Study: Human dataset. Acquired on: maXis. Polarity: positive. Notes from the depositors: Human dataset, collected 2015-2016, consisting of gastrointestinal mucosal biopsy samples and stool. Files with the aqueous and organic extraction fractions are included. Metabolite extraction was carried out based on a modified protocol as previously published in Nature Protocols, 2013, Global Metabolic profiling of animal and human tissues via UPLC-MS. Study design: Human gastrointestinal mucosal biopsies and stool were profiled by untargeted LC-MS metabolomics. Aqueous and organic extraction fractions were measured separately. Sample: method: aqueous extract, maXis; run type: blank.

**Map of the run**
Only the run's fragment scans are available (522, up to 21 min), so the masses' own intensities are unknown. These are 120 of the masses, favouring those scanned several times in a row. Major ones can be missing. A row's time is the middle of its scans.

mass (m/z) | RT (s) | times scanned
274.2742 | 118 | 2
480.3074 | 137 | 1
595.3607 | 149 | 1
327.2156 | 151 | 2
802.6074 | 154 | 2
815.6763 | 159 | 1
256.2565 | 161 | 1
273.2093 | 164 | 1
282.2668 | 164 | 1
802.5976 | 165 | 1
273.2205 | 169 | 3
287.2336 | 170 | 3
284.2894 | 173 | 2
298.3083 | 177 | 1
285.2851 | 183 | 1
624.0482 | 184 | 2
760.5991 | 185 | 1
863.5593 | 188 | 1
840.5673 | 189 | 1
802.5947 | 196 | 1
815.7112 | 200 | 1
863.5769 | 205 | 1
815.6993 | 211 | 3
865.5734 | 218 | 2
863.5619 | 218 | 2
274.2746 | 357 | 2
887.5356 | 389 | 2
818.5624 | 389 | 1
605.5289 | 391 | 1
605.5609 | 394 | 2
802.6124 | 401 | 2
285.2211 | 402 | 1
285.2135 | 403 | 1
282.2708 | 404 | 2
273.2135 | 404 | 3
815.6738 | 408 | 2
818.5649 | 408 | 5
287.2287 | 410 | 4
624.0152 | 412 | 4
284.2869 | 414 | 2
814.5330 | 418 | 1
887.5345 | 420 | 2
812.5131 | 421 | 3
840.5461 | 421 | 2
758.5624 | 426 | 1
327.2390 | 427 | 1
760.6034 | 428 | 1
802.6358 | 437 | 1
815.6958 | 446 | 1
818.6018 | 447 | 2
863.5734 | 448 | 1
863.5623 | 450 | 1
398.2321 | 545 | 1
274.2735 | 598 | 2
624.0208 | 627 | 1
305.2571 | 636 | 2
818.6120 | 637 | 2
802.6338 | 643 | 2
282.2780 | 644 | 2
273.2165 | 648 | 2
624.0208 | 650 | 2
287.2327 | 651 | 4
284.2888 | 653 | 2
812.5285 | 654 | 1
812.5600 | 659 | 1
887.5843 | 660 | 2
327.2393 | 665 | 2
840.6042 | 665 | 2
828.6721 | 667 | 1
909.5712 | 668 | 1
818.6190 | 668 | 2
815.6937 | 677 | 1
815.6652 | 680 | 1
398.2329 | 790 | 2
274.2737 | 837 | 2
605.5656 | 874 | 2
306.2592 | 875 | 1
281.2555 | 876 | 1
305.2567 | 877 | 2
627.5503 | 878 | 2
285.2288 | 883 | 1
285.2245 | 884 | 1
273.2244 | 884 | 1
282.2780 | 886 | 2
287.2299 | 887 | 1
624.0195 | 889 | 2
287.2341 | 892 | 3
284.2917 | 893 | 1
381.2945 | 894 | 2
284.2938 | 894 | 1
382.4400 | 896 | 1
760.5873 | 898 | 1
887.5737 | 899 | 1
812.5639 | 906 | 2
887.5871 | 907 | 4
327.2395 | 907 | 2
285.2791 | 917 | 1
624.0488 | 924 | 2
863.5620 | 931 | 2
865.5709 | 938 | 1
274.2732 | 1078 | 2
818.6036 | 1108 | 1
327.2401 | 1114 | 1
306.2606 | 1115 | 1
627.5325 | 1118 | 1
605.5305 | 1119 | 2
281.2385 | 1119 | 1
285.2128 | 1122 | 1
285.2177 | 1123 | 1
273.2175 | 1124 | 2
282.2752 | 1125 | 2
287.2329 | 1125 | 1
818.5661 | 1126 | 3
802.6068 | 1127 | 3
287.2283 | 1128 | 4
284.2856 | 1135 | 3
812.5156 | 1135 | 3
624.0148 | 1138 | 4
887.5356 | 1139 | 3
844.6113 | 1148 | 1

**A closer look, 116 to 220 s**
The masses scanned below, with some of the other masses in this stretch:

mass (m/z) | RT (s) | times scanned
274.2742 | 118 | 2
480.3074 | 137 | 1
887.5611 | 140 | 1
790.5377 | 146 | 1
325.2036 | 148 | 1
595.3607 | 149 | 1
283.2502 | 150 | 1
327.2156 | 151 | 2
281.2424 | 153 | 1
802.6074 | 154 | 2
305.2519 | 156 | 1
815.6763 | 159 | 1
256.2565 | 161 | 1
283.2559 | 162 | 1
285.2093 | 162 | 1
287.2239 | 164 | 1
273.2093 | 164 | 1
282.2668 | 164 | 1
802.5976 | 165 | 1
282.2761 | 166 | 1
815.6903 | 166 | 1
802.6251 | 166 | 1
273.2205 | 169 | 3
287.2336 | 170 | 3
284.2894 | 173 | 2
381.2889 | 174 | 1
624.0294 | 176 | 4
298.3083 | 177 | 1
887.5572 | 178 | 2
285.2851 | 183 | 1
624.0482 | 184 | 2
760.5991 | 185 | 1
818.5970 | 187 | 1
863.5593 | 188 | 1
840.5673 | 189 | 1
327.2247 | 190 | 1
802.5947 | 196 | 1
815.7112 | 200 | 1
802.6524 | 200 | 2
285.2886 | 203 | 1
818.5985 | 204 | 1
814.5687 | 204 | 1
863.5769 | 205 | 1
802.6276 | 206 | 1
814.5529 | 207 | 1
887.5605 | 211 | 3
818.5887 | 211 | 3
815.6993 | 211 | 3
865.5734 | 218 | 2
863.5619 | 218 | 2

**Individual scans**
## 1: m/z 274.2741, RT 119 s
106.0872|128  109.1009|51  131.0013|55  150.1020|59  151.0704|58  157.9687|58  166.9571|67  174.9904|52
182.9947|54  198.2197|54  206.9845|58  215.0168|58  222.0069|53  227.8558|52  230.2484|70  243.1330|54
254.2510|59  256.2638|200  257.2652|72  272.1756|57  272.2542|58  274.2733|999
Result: Ion formula probably C16H36NO2+.

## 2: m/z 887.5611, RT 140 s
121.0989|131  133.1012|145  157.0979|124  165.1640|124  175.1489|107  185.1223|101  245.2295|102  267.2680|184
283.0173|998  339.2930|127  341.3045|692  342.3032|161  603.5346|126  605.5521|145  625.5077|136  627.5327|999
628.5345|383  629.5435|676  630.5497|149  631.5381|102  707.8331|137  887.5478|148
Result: C47H84O13P+; most likely C47H83O13P as [M+H]+. No structure assigned. (p = 0.74). Class: Glycerophospholipids.
Assigned peaks: 627.5327 = C41H71O4+; 605.5521 = C39H73O4+; 603.5346 = C39H71O4+; 341.3045 = C21H41O3+; 267.2680 = C18H35O+; 175.1489 = C13H19+; 165.1640 = C12H21+; 133.1012 = C10H13+

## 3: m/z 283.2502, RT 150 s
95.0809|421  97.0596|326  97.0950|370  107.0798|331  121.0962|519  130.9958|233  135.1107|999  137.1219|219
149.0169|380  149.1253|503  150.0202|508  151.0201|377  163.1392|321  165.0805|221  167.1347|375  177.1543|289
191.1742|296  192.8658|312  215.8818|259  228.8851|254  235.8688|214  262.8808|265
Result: No formula scored well. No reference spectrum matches.

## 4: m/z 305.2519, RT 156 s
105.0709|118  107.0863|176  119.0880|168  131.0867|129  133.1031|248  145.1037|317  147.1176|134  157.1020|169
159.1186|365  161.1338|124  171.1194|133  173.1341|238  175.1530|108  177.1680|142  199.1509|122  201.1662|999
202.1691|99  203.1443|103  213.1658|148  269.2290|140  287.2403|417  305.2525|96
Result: Neutral losses: H2O to 287.2403, 2 H2O to 269.2290. No formula scored well. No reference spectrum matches.

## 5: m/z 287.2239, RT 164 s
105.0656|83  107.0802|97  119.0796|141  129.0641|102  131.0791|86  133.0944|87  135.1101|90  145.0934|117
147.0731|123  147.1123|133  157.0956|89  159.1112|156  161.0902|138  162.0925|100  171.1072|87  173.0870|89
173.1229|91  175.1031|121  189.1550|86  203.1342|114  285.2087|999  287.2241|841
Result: No formula scored well. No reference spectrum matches.

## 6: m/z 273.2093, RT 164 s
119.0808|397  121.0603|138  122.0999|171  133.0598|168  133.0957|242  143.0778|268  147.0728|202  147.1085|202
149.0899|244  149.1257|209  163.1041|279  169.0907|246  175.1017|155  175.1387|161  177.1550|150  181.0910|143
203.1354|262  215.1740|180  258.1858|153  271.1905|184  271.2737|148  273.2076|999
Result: No formula scored well. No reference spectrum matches.

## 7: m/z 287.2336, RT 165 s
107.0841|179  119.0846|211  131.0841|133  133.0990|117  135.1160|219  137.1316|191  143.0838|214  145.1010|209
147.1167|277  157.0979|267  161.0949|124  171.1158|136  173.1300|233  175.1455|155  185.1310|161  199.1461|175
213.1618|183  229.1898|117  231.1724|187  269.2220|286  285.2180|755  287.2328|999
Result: Neutral losses: H2O to 269.2220, C4H8 to 231.1724. Formula candidates: C15H31N2O3+, score 0.39. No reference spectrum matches.

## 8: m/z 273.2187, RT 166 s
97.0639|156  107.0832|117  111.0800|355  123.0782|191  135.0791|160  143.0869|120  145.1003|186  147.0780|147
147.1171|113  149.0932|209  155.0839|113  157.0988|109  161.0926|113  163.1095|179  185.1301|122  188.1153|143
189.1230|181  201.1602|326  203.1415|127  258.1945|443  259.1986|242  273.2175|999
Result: Formula candidates: C14H29N2O3+, score 0.08. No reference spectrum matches.

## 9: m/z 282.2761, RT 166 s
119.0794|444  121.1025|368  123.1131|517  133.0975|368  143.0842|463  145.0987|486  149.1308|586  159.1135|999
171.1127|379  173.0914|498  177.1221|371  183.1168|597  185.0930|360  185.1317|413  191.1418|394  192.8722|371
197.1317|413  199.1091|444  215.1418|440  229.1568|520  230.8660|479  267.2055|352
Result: No formula scored well. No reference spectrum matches.

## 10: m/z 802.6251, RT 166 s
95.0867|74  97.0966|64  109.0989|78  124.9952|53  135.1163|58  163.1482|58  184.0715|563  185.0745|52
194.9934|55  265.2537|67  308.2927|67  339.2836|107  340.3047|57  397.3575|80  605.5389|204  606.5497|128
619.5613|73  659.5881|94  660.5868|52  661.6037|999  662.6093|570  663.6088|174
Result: The ion is C45H89NO8P+. (p = 0.99). Class: Glycerophospholipids.
Assigned peaks: 662.6093 = C42H80NO4+ loss of C3H9O4P; 308.2927 = C20H38NO+; 265.2537 = C18H33O+; 184.0715 = C5H15NO4P+; 163.1482 = C12H19+; 135.1163 = C10H15+

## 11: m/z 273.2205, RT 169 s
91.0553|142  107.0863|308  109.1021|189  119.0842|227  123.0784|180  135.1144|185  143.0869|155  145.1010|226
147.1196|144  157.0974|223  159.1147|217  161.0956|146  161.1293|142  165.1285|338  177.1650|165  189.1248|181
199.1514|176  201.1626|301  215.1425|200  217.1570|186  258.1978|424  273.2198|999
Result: The ion is C19H29O+.

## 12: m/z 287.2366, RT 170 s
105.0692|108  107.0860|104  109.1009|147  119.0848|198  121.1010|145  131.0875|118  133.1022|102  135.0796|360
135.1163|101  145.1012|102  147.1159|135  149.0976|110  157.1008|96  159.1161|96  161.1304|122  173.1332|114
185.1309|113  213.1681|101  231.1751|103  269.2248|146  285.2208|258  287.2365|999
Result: The ion is C20H31O+. (p = 1.00).
Assigned peaks: 287.2365 = C20H31O+ precursor; 269.2248 = C20H29+ loss of H2O; 231.1751 = C16H23O+ loss of C4H8; 185.1309 = C14H17+ loss of C6H14O; 173.1332 = C13H17+ loss of C7H14O; 159.1161 = C12H15+ loss of C8H16O; 157.1008 = C12H13+ loss of C8H18O; 147.1159 = C11H15+ loss of C9H16O; 145.1012 = C11H13+ loss of C9H18O; 135.1163 = C10H15+ loss of C10H16O; 135.0796 = C9H11O+ loss of C11H20; 121.1010 = C9H13+ loss of C11H18O; 119.0848 = C9H11+ loss of C11H20O; 109.1009 = C8H13+ loss of C12H18O; 107.0860 = C8H11+ loss of C12H20O; 105.0692 = C8H9+ loss of C12H22O

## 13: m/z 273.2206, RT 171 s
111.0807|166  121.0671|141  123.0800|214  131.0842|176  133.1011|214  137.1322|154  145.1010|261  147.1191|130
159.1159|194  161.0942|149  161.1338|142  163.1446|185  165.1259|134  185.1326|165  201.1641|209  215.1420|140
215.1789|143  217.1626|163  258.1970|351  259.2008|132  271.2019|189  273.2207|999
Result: C19H29O+; most likely C19H28O as [M+H]+. No structure assigned. (p = 0.91).
Assigned peaks: 273.2207 = C19H29O+ precursor; 215.1789 = C16H23+ loss of C3H6O; 215.1420 = C15H19O+ loss of C4H10; 201.1641 = C15H21+ loss of C4H8O; 185.1326 = C14H17+ loss of C5H12O; 165.1259 = C11H17O+ loss of C8H12; 159.1159 = C12H15+ loss of C7H14O; 145.1010 = C11H13+ loss of C8H16O; 137.1322 = C10H17+ loss of C9H12O; 133.1011 = C10H13+ loss of C9H16O; 131.0842 = C10H11+ loss of C9H18O; 123.0800 = C8H11O+ loss of C11H18; 111.0807 = C7H11O+ loss of C12H18

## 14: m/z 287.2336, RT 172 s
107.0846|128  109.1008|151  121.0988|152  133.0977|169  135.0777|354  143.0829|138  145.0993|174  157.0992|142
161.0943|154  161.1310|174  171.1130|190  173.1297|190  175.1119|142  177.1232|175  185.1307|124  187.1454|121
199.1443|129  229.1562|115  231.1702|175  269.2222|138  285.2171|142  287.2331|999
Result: Neutral losses: H2O to 269.2222, C4H8 to 231.1702. By mass alone: 109.1008 C8H13+. No formula scored well. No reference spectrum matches. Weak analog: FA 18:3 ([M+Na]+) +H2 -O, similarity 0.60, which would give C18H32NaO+.

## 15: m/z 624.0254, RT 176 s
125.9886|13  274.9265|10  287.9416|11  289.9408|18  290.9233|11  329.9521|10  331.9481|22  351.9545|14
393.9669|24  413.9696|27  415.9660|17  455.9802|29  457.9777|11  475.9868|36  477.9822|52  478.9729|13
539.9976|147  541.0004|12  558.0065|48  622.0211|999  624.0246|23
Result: Likely inorganic or metal-containing ion. (p = 0.80)

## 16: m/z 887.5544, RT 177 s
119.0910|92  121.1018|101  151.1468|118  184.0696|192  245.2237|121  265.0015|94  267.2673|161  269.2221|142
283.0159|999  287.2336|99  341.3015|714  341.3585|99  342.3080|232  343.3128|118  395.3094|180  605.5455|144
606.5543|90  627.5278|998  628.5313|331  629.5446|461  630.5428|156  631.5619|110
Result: By mass alone: 121.1018 C9H13+. No formula scored well. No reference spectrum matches.

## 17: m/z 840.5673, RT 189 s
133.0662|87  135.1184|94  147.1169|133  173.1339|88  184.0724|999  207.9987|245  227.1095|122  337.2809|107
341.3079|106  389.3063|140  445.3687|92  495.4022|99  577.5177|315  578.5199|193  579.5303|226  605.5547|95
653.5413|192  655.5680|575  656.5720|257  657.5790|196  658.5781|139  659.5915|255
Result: Ion formula probably C46H83NO10P+. A better scan would help confirm this. (p = 0.78).
Assigned peaks: 658.5781 = C42H76NO4+ loss of C4H7O6P; 657.5790 = C43H77O4+ loss of C3H6NO6P; 655.5680 = C43H75O4+ loss of C3H8NO6P; 579.5303 = C37H71O4+; 577.5177 = C37H69O4+; 495.4022 = C30H55O5+; 207.9987 = C5H7NO6P+; 184.0724 = C5H15NO4P+; 147.1169 = C11H15+

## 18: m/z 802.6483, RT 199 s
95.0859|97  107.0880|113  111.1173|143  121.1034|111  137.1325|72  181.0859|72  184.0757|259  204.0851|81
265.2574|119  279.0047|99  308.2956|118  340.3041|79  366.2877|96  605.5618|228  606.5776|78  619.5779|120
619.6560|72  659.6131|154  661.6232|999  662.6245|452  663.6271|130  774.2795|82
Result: By mass alone: 137.1325 C10H17+, 111.1173 C8H15+, 95.0859 C7H11+. No formula scored well. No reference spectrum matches.

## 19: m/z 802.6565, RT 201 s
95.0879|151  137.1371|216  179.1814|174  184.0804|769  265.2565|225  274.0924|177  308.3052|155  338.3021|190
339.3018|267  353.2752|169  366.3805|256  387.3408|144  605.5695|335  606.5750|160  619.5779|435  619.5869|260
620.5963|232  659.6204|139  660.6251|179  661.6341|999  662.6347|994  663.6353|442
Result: Neutral losses: C2H8NO4P to 661.6341. No formula scored well. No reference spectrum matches.

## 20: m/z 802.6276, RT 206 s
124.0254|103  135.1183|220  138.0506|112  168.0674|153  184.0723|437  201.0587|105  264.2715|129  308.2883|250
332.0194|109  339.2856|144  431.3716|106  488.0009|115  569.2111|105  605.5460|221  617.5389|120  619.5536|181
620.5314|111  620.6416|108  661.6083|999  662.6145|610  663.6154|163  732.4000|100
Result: Ion formula probably C45H89NO8P+. (p = 0.85). Class: Glycerophospholipids.
Assigned peaks: 662.6145 = C39H85NO4P+ loss of C6H4O4; 661.6083 = C43H81O4+ loss of C2H8NO4P; 620.5314 = C35H75NO5P+ loss of C10H14O3; 605.5460 = C39H73O4+ loss of C6H16NO4P; 431.3716 = C25H51O5+; 339.2856 = C21H39O3+; 184.0723 = C5H15NO4P+

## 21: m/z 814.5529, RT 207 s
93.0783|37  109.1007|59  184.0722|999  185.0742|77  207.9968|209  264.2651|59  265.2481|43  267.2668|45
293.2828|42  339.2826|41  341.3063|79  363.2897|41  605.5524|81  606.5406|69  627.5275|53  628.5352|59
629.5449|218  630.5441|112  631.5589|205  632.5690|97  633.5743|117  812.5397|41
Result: The ion is C42H82NNaO10P+. (p = 1.00).
Assigned peaks: 632.5690 = C37H79NO4P+ loss of C5H3NaO6; 628.5352 = C35H76NNaO4P+ loss of C7H6O6; 605.5524 = C39H73O4+; 363.2897 = C23H39O3+; 267.2668 = C18H35O+; 265.2481 = C16H34NaO+; 264.2651 = C16H35NNa+; 207.9968 = C3H8NNaO6P+; 109.1007 = C8H13+

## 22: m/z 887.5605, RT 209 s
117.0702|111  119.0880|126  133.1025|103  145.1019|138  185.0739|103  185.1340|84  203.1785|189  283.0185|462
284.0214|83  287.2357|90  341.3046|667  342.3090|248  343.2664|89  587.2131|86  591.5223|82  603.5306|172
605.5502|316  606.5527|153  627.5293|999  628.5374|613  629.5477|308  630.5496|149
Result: Ion formula probably C47H84O13P+. A better scan would help confirm this. (p = 0.72).
Assigned peaks: 629.5477 = C41H73O4+; 605.5502 = C39H73O4+; 603.5306 = C39H71O4+; 341.3046 = C21H41O3+; 287.2357 = C20H31O+; 283.0185 = C8H12O9P+; 203.1785 = C15H23+; 145.1019 = C11H13+; 117.0702 = C9H9+

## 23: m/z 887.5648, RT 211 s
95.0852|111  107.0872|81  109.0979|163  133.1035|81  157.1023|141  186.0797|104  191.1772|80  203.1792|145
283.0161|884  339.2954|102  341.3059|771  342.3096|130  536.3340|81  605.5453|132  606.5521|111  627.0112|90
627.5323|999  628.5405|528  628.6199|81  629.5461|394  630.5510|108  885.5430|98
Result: Likely the lipid PI 38:4 (C47H83O13P, [M+H]+). (p = 0.74).
Assigned peaks: 629.5461 = C41H73O4+; 627.5323 = C41H71O4+; 341.3059 = C21H41O3+; 283.0161 = C15H8O4P+; 203.1792 = C15H23+; 95.0852 = C7H11+

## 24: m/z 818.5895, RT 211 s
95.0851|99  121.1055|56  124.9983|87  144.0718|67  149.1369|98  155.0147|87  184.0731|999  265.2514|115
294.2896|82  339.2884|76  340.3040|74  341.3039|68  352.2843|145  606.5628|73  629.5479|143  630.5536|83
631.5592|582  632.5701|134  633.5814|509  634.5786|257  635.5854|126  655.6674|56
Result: phosphatidylserine; PS 38:1; C44H84NO10P; [M+H]+. Only the total of carbons and double bonds is known.
Assigned peaks: 634.5786 = C40H76NO4+ loss of C4H9O6P; 633.5814 = C41H77O4+ loss of C3H8NO6P; 632.5701 = C37H79NO4P+ loss of C7H6O6; 630.5536 = C37H77NO4P+ loss of C7H8O6; 629.5479 = C41H73O4+; 606.5628 = C42H72NO+; 352.2843 = C21H38NO3+; 341.3039 = C21H41O3+; 339.2884 = C21H39O3+; 265.2514 = C18H33O+; 95.0851 = C7H11+

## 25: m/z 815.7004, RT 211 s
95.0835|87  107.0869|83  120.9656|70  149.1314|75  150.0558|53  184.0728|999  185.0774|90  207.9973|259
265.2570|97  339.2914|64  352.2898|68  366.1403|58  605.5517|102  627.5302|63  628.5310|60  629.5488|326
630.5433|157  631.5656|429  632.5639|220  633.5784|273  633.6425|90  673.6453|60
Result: Level 3: SM 42:1;O2 | C47H95N2O6P | [M+H]+.
Assigned peaks: 184.0728 = C5H15NO4P+; 150.0558 = C8H8NO2+; 149.1314 = C11H17+

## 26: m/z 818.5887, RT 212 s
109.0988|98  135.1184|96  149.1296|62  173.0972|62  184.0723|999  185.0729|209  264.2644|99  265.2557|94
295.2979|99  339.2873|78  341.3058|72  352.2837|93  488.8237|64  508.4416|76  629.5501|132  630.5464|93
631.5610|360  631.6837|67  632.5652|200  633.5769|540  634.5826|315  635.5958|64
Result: PS 38:1, C44H84NO10P, [M+H]+; phosphatidylserine by its class-specific fragments. Only the total of carbons and double bonds is known.
Assigned peaks: 635.5958 = C41H79O4+ loss of C3H6NO6P; 634.5826 = C37H81NO4P+ loss of C7H4O6; 630.5464 = C40H72NO4+; 629.5501 = C41H73O4+; 352.2837 = C21H38NO3+; 341.3058 = C21H41O3+; 339.2873 = C21H39O3+; 295.2979 = C20H39O+

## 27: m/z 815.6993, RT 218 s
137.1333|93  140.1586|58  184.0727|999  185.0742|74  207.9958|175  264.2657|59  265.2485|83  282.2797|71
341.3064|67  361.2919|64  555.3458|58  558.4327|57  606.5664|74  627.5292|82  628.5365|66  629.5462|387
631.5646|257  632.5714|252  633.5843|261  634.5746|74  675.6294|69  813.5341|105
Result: sphingomyelin; SM 42:1;O2; C47H95N2O6P; [M+H]+. Sum composition; the individual chains are not resolved.
Assigned peaks: 632.5714 = C37H79NO4P+ loss of C10H17NO2; 282.2797 = C18H36NO+; 264.2657 = C18H34N+; 184.0727 = C5H15NO4P+; 137.1333 = C10H17+

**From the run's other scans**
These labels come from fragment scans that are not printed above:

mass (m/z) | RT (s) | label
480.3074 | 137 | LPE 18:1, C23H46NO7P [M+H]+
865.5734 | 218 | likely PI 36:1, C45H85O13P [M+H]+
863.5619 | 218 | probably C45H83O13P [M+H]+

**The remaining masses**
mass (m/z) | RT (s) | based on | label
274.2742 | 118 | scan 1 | tentatively C16H36NO2+
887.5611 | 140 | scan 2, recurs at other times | probably C47H83O13P [M+H]+ (perhaps background, or a peak's tail)
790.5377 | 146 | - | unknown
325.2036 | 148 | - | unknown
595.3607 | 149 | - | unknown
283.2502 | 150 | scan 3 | unknown
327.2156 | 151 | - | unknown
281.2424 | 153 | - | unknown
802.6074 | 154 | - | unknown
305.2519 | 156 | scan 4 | unknown
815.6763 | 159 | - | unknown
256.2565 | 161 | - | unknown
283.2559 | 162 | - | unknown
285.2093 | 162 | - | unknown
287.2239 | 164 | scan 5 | unknown
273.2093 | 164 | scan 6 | unknown
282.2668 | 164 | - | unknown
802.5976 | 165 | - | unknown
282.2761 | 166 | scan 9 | unknown
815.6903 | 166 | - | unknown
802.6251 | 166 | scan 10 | C45H89NO8P+
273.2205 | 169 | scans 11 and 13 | probably C19H28O [M+H]+
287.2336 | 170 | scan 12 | C20H31O+
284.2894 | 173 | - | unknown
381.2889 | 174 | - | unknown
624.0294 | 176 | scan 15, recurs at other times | probably an inorganic or metal-containing ion (perhaps background, or a peak's tail)
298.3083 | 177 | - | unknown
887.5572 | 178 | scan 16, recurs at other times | unknown (perhaps background, or a peak's tail)
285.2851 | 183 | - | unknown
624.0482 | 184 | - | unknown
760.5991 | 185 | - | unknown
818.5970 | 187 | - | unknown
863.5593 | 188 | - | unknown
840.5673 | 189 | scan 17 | tentatively C46H83NO10P+
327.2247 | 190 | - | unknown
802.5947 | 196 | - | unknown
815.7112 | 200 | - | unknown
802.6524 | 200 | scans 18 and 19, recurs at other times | unknown (perhaps background, or a peak's tail)
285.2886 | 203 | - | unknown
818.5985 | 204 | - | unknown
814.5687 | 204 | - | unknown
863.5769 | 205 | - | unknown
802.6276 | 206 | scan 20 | tentatively C45H89NO8P+
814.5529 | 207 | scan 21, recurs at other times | C42H82NNaO10P+ (perhaps background, or a peak's tail)
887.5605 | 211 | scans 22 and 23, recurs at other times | likely PI 38:4, C47H83O13P [M+H]+ (perhaps background, or a peak's tail)
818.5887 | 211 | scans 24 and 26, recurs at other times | PS 38:1, C44H84NO10P [M+H]+ (perhaps background, or a peak's tail)
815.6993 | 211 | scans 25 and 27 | SM 42:1;O2, C47H95N2O6P [M+H]+